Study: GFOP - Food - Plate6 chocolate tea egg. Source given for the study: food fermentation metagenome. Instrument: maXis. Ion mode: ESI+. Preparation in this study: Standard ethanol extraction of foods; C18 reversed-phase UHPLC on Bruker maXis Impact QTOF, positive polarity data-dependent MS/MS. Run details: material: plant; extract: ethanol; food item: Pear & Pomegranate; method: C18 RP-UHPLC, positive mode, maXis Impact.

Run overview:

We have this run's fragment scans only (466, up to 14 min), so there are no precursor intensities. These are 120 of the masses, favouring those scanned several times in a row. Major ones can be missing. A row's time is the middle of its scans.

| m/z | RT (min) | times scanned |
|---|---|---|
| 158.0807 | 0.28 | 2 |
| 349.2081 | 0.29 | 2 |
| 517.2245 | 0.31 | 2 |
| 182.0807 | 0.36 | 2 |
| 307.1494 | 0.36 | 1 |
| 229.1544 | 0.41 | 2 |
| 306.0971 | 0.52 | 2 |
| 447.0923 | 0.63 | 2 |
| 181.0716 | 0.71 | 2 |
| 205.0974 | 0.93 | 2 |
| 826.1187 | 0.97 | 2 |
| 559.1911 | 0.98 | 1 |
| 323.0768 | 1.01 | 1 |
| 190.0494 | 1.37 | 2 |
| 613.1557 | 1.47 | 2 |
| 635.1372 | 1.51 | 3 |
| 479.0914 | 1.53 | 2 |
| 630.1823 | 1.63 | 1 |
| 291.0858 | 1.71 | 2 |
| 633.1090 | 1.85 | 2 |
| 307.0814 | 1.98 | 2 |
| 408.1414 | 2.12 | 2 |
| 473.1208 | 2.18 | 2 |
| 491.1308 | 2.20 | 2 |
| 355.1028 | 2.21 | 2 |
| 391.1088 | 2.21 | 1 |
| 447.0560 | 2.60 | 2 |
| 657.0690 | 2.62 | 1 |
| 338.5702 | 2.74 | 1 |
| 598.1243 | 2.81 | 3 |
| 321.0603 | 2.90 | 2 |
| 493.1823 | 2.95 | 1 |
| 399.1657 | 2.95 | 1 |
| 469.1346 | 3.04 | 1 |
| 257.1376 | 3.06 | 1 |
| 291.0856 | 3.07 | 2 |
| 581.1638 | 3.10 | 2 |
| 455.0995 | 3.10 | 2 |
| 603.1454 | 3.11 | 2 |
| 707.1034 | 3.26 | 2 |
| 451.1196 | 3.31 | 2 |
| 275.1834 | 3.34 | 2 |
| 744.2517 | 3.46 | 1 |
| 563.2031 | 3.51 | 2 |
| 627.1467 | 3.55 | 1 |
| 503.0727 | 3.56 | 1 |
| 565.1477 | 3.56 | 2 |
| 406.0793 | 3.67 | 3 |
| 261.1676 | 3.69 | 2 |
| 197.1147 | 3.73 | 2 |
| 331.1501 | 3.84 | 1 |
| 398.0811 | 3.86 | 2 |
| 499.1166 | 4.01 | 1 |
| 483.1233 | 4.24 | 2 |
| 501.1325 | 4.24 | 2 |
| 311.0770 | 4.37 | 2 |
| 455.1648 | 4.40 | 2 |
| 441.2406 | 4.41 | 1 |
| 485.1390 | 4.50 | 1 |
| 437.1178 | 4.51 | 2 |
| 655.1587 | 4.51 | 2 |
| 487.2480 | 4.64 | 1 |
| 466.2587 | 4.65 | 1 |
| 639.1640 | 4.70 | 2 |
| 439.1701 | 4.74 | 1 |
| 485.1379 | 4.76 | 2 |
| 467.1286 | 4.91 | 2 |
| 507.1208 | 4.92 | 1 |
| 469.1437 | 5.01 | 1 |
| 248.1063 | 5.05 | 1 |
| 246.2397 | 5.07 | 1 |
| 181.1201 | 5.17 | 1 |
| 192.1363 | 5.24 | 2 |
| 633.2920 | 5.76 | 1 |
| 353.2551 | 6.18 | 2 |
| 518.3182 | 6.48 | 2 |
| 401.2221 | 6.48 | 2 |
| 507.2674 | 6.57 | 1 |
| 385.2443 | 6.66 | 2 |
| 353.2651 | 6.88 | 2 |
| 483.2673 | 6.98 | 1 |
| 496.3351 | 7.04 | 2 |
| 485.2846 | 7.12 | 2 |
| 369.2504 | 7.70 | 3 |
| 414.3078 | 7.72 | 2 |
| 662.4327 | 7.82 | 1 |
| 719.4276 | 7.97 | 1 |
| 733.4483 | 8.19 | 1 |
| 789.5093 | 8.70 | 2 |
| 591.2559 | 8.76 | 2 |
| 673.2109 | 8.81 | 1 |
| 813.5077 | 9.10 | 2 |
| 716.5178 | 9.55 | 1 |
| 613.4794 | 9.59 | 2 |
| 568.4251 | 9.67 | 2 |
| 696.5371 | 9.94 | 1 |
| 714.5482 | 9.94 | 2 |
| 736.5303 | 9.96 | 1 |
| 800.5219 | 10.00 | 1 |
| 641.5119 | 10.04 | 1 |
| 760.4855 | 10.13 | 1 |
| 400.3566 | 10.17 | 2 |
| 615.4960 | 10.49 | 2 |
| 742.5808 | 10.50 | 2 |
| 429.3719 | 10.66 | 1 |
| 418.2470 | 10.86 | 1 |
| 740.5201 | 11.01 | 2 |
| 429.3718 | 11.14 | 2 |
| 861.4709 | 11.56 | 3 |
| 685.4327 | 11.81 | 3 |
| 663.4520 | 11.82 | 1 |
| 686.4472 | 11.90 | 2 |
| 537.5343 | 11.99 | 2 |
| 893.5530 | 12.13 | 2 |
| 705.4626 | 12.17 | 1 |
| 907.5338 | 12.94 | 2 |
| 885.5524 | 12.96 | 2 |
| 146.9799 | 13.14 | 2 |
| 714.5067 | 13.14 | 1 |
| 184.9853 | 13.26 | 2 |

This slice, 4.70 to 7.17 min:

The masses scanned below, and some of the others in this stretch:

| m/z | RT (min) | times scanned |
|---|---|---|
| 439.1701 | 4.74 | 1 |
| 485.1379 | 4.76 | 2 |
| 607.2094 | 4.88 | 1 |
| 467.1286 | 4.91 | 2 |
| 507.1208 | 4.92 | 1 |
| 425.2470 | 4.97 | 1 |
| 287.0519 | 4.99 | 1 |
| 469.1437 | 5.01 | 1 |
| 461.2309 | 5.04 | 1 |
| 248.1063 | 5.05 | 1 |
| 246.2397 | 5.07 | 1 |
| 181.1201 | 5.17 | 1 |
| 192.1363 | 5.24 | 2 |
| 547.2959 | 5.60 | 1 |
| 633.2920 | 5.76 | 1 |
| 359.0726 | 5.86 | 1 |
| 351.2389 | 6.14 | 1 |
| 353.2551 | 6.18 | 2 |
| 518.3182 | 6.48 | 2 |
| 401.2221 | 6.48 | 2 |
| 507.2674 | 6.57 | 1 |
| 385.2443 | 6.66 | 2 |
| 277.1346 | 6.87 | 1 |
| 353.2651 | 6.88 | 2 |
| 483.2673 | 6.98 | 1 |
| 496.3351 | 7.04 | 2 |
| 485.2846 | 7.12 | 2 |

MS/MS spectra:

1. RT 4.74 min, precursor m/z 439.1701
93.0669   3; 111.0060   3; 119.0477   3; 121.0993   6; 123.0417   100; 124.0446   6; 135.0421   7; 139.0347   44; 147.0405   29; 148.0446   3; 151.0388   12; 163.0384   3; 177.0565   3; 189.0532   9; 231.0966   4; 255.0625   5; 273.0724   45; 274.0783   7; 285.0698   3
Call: Best ion formula, uncertain: C25H27O7+.
Peak formulas, by exact mass: 121.0993: C9H13+; 123.0417: C7H7O2+; 135.0421: C8H7O2+; 151.0388: C8H7O3+; 189.0532: C11H9O3+; 255.0625: C15H11O4+; 273.0724: C15H13O5+

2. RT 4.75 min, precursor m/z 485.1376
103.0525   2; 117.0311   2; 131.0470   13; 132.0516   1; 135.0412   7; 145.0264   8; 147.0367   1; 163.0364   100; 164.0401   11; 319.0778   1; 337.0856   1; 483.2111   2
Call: Tentatively O=C(C=Cc1ccccc1)OC1CC(O)(C(=O)O)CC(OC(=O)C=Cc2ccc(O)c(O)c2)C1O or a related isomer (C25H24O10, [M+H]+). Class: Organooxygen compounds.
Candidates for C25H24O10 [M+H]+, with the chance of each: O=C(C=Cc1ccccc1)OC1CC(O)(C(=O)O)CC(OC(=O)C=Cc2ccc(O)c(O)c2)C1O: 0.36; O=C(C=Cc1ccc(O)c(O)c1)OC1CC(O)(C(=O)O)CC(O)C1OC(=O)C=Cc1ccccc1 (in silico): 0.06; O=C(C=Cc1ccccc1)OC1CC(O)(C(=O)O)CC(O)C1OC(=O)C=Cc1ccc(O)c(O)c1 (in silico): 0.06; something else: 0.52
Peak formulas, by exact mass: 131.0470: C9H7O+; 145.0264: C9H5O2+; 163.0364: C9H7O3+

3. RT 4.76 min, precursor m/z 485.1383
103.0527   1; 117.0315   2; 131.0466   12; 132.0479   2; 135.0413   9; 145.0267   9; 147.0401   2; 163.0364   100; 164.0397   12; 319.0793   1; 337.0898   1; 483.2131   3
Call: Tentatively O=C(C=Cc1ccccc1)OC1CC(O)(C(=O)O)CC(OC(=O)C=Cc2ccc(O)c(O)c2)C1O or a related isomer (C25H24O10, [M+H]+).
Candidates for C25H24O10 [M+H]+, with the chance of each: O=C(C=Cc1ccccc1)OC1CC(O)(C(=O)O)CC(OC(=O)C=Cc2ccc(O)c(O)c2)C1O: 0.36; O=C(C=Cc1ccc(O)c(O)c1)OC1CC(O)(C(=O)O)CC(O)C1OC(=O)C=Cc1ccccc1 (in silico): 0.06; O=C(C=Cc1ccccc1)OC1CC(O)(C(=O)O)CC(O)C1OC(=O)C=Cc1ccc(O)c(O)c1 (in silico): 0.06; something else: 0.52
Peak formulas, by exact mass: 145.0267: C9H5O2+; 163.0364: C9H7O3+

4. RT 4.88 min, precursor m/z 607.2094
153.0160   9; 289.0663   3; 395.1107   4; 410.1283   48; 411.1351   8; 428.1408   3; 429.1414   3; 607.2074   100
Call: Ion C31H36NaO11+, likely [M+Na]+ of C31H36O11; structure open.
Candidates for C31H36O11 [M+Na]+, with the chance of each: buddlenol B, COc1cc(C(O)C(CO)Oc2c(OC)cc(C3Oc4c(OC)cc(C=CCO)cc4C3CO)cc2OC)ccc1O: 0.25; Hedyotol C, COc1cc(C(O)C(CO)Oc2c(OC)cc(C3OCC4C(c5ccc(O)c(OC)c5)OCC34)cc2OC)ccc1O: 0.23; something else: 0.52

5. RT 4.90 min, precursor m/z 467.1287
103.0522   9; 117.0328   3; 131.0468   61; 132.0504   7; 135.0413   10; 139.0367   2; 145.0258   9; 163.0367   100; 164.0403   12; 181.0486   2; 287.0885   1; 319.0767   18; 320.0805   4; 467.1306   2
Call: Tentatively O=C(C=Cc1ccccc1)OC1CC(O)(C(=O)O)CC(OC(=O)C=Cc2ccc(O)c(O)c2)C1O or a related isomer (C25H24O10, [M+H-H2O]+).
Candidates, with the chance of each: O=C(C=Cc1ccccc1)OC1CC(O)(C(=O)O)CC(OC(=O)C=Cc2ccc(O)c(O)c2)C1O as [M+H-H2O]+: 0.36; O=C(C=Cc1ccccc1)OC1CC(O)(C(=O)O)CC(O)C1OC(=O)C=Cc1ccc(O)c(O)c1 as [M+H-H2O]+ (in silico): 0.06; O=C(C=Cc1ccc(O)c(O)c1)OC1C=C(C(=O)O)CC(OC(=O)C=Cc2ccccc2)C1O as [M+H]+ (in silico): 0.04; O=C(C=Cc1ccccc1)OC1CC(C(=O)O)=CC(O)C1OC(=O)C=Cc1ccc(O)c(O)c1 as [M+H]+ (in silico): 0.03; something else: 0.51
Peak formulas, by exact mass: 103.0522: C8H7+; 131.0468: C9H7O+; 163.0367: C9H7O3+; 467.1306: precursor

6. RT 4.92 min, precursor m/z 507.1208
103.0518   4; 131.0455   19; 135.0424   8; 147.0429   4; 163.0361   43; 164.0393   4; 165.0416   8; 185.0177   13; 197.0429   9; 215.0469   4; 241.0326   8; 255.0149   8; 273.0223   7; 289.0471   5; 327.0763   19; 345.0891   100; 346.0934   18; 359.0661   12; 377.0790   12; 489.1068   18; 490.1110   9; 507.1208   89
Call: Tentatively O=C(C=Cc1ccccc1)OC1CC(O)(C(=O)O)CC(OC(=O)C=Cc2ccc(O)c(O)c2)C1O or a related isomer (C25H24O10, [M+Na]+).
Candidates for C25H24O10 [M+Na]+, with the chance of each: O=C(C=Cc1ccccc1)OC1CC(O)(C(=O)O)CC(OC(=O)C=Cc2ccc(O)c(O)c2)C1O: 0.20; O=C(C=Cc1ccccc1)OC1CC(O)(C(=O)O)CC(O)C1OC(=O)C=Cc1ccc(O)c(O)c1 (in silico): 0.04; something else: 0.76
Peak formulas, by exact mass: 131.0455: C7H8NaO+; 147.0429: C9H7O2+; 163.0361: C7H8NaO3+; 255.0149: C10H7O8+; 507.1208: precursor

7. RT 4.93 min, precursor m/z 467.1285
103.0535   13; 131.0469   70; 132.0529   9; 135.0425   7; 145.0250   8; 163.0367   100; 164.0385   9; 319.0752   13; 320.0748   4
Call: Tentatively O=C(C=Cc1ccccc1)OC1CC(O)(C(=O)O)CC(OC(=O)C=Cc2ccc(O)c(O)c2)C1O or a related isomer (C25H24O10, [M+H-H2O]+).
Candidates, with the chance of each: O=C(C=Cc1ccccc1)OC1CC(O)(C(=O)O)CC(OC(=O)C=Cc2ccc(O)c(O)c2)C1O as [M+H-H2O]+: 0.36; O=C(C=Cc1ccccc1)OC1CC(O)(C(=O)O)CC(O)C1OC(=O)C=Cc1ccc(O)c(O)c1 as [M+H-H2O]+ (in silico): 0.06; O=C(C=Cc1ccc(O)c(O)c1)OC1C=C(C(=O)O)CC(OC(=O)C=Cc2ccccc2)C1O as [M+H]+ (in silico): 0.04; O=C(C=Cc1ccccc1)OC1CC(C(=O)O)=CC(O)C1OC(=O)C=Cc1ccc(O)c(O)c1 as [M+H]+ (in silico): 0.03; something else: 0.51
Peak formulas, by exact mass: 103.0535: C8H7+; 131.0469: C9H7O+; 135.0425: C8H7O2+; 163.0367: C9H7O3+

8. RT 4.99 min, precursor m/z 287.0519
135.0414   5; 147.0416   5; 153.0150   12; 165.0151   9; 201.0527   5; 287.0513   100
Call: Best ion formula, uncertain: C13H12NaO6+.
Peak formulas, by exact mass: 135.0414: C6H8NaO2+; 153.0150: C5H6NaO4+; 165.0151: C6H6NaO4+; 287.0513: precursor

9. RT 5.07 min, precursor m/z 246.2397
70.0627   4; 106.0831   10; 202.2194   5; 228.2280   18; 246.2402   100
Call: Ion formula C14H32NO2+; adduct and structure open. A better scan would help confirm this.

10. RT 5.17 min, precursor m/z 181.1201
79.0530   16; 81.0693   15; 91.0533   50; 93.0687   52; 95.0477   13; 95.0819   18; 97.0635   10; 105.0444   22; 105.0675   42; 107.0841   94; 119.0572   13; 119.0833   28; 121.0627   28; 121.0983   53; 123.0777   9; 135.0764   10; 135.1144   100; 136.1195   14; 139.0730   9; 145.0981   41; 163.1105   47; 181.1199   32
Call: Ion C11H17O2+, likely [M+H]+ of C11H16O2; structure open.
Peak formulas, by exact mass: 79.0530: C6H7+; 81.0693: C6H9+; 91.0533: C7H7+ (loss of C4H10O2); 93.0687: C7H9+ (loss of C4H8O2); 95.0477: C6H7O+ (loss of C5H10O); 97.0635: C6H9O+ (loss of C5H8O); 107.0841: C8H11+ (loss of C3H6O2); 119.0833: C9H11+ (loss of C2H6O2); 121.0627: C8H9O+ (loss of C3H8O); 135.1144: C10H15+ (loss of CH2O2); 139.0730: C8H11O2+ (loss of C3H6); 163.1105: C11H15O+ (loss of H2O); 181.1199: precursor

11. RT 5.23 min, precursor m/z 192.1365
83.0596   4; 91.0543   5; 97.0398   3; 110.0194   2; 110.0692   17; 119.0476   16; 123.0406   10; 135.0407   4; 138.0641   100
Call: Best ion formula, uncertain: C12H18NO+. Some main peaks are unassigned, so the spectrum may be mixed.

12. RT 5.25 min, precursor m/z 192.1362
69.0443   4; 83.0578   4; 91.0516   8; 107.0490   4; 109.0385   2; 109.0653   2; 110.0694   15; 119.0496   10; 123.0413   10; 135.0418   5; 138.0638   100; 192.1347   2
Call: Best ion formula, uncertain: C12H18NO+. Some main peaks are unassigned, so the spectrum may be mixed.

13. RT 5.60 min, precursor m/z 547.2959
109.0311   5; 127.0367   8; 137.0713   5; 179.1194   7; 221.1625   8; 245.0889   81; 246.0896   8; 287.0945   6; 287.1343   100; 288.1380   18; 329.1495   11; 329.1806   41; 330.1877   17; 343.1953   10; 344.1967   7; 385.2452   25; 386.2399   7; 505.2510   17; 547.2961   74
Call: Precursor loses C3H6 to 505.2510, C6H10O5 to 385.2452.

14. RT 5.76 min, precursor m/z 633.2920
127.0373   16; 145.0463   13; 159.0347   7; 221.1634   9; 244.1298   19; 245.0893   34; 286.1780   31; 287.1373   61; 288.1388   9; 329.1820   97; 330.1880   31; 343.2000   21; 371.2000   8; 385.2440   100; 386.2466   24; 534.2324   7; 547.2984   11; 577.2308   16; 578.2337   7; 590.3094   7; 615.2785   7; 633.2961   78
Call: Precursor loses C4H8 to 577.2308. Candidate ion formulas, none certain: C31H45N4O8S+, score 0.09; C34H41N4O8+, score 0.08.

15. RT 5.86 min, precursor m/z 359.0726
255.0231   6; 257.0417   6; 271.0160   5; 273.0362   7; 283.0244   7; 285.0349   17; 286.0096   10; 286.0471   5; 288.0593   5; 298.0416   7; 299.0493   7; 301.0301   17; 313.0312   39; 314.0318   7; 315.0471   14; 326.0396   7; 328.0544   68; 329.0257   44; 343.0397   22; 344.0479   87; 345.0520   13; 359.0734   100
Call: Precursor loses C2H6O to 313.0312. Candidate ion formulas, none certain: C16H16NaO8+, score 0.27.

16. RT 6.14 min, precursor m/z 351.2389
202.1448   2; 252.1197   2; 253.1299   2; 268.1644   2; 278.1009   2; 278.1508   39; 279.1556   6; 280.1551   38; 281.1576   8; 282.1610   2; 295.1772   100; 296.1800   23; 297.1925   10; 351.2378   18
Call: Precursor loses C4H8 to 295.1772. Candidate ion formulas, none certain: C18H31N4O3+, score 0.24.

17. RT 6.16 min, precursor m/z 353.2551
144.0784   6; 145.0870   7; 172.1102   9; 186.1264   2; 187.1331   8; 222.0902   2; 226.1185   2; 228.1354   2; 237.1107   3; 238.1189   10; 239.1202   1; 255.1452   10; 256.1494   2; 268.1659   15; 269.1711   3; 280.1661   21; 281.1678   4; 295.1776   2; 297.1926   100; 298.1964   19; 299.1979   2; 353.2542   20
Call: Ion formula C23H33N2O+; adduct and structure open. Class: Benzene and substituted derivatives.
Peak formulas, by exact mass: 144.0784: C10H10N+; 172.1102: C12H14N+; 238.1189: C16H16NO+; 255.1452: C16H19N2O+ (loss of C7H14); 268.1659: C18H22NO+ (loss of C5H11N); 280.1661: C19H22NO+ (loss of C4H11N); 297.1926: C19H25N2O+ (loss of C4H8); 353.2542: precursor

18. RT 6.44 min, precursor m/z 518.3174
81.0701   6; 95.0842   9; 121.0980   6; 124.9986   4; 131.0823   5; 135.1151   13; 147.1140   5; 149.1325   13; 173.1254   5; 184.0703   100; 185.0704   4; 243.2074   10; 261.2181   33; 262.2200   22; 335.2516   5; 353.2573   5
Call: Low-mass fragments fit 149.1325 C11H17+, 81.0701 C6H9+.

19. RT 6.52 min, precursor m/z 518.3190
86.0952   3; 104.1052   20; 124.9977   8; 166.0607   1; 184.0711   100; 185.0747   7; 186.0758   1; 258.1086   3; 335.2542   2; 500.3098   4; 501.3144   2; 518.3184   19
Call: Ion C26H49NO7P+, likely [M+H]+ of C26H48NO7P; structure open. Class: Glycerophospholipids.
Peak formulas, by exact mass: 104.1052: C5H14NO+; 124.9977: C2H6O4P+; 184.0711: C5H15NO4P+; 500.3098: C26H47NO6P+ (loss of H2O); 518.3184: precursor

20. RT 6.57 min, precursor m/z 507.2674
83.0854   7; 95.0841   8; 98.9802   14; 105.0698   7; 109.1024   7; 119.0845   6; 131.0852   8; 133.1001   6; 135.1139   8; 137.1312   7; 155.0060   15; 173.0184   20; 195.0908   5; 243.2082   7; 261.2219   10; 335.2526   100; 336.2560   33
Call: Ion formula C24H44O9P+; adduct and structure open.

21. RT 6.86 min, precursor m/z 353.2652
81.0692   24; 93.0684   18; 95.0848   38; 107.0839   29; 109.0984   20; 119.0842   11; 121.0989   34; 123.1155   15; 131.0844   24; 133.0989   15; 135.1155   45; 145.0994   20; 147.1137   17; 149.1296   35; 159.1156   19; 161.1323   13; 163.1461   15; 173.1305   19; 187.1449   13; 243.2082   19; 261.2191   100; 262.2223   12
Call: Ion formula C21H37O4+; adduct and structure open. A better scan would help confirm this.
Peak formulas, by exact mass: 81.0692: C6H9+; 93.0684: C7H9+; 95.0848: C7H11+; 107.0839: C8H11+; 119.0842: C9H11+; 121.0989: C9H13+; 123.1155: C9H15+; 131.0844: C10H11+; 133.0989: C10H13+; 135.1155: C10H15+; 145.0994: C11H13+; 159.1156: C12H15+; 161.1323: C12H17+; 163.1461: C12H19+; 173.1305: C13H17+; 243.2082: C18H27+; 261.2191: C18H29O+ (loss of C3H8O3)

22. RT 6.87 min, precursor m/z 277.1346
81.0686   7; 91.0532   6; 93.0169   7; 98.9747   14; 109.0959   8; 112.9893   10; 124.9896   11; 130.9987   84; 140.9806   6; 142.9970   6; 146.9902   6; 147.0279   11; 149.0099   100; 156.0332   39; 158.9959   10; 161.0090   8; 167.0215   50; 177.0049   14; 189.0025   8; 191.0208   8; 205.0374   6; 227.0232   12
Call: Likely calcium adduct ion: CaC11H27NO2S+.

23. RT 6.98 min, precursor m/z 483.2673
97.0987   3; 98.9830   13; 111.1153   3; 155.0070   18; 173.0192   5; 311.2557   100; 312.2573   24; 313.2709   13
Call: A weak lead: LPG 16:1, C22H43O9P, [M+H]+.
Peak formulas, by exact mass: 98.9830: H4O4P+; 173.0192: C3H10O6P+; 311.2557: C19H35O3+; 313.2709: C19H37O3+

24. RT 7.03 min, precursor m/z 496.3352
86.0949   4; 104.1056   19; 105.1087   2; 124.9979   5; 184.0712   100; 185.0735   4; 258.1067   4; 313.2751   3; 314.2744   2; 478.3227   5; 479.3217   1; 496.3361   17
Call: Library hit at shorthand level: LPC 16:0 | C24H51NO7P | [M]+.
Peak formulas, by exact mass: 86.0949: C5H12N+; 104.1056: C5H14NO+; 124.9979: C2H6O4P+; 184.0712: C5H15NO4P+; 258.1067: C8H21NO6P+; 496.3361: precursor

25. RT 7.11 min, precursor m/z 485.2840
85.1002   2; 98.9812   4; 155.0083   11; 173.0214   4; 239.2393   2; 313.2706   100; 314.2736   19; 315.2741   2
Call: [M+H]+ of LPG 16:0, C22H45O9P; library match, given at the level the spectrum supports. The spectrum gives chain length, not branching or attachment site.
Peak formulas, by exact mass: 155.0083: C3H8O5P+; 313.2706: C19H37O3+

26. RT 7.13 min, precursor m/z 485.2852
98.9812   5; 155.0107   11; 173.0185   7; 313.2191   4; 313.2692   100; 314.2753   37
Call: Probably LPG 16:0, C22H45O9P, as [M+H]+.
Peak formulas, by exact mass: 173.0185: C3H10O6P+; 313.2692: C19H37O3+

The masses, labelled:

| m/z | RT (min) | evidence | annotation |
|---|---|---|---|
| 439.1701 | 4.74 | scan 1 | tentatively C25H27O7+ |
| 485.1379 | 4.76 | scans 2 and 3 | tentatively O=C(C=Cc1ccccc1)OC1CC(O)(C(=O)O)CC(OC(=O)C=Cc2ccc(O)c(O)c2)C1O or an isomer, C25H24O10 [M+H]+ |
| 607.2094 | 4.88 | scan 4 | probably C31H36O11 [M+Na]+ |
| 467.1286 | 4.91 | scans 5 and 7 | tentatively O=C(C=Cc1ccccc1)OC1CC(O)(C(=O)O)CC(OC(=O)C=Cc2ccc(O)c(O)c2)C1O or an isomer, C25H24O10 [M+H-H2O]+ |
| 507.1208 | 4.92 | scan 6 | tentatively O=C(C=Cc1ccccc1)OC1CC(O)(C(=O)O)CC(OC(=O)C=Cc2ccc(O)c(O)c2)C1O or an isomer, C25H24O10 [M+Na]+ |
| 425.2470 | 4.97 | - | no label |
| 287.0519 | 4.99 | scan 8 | tentatively C13H12NaO6+ |
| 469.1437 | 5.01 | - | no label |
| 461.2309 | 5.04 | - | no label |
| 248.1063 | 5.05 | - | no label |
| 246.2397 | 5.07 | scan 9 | probably C14H32NO2+ |
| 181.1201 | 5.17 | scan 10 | probably C11H16O2 [M+H]+ |
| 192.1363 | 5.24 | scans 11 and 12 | tentatively C12H18NO+ (the spectrum may be mixed) |
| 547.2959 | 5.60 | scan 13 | no label |
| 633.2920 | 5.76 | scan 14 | no label |
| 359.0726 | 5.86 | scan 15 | no label |
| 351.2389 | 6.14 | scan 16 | no label |
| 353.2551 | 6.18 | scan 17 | C23H33N2O+ |
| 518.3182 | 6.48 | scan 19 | probably C26H48NO7P [M+H]+ |
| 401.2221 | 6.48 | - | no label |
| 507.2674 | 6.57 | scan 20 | probably C24H44O9P+ |
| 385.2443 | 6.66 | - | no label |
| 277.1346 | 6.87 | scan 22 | probably a calcium adduct ion |
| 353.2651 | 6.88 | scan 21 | probably C21H37O4+ |
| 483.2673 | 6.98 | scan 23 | tentatively LPG 16:1, C22H43O9P [M+H]+ |
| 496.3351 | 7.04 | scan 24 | putatively LPC 16:0, C24H51NO7P [M]+ |
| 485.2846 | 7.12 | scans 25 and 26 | putatively LPG 16:0, C22H45O9P [M+H]+ |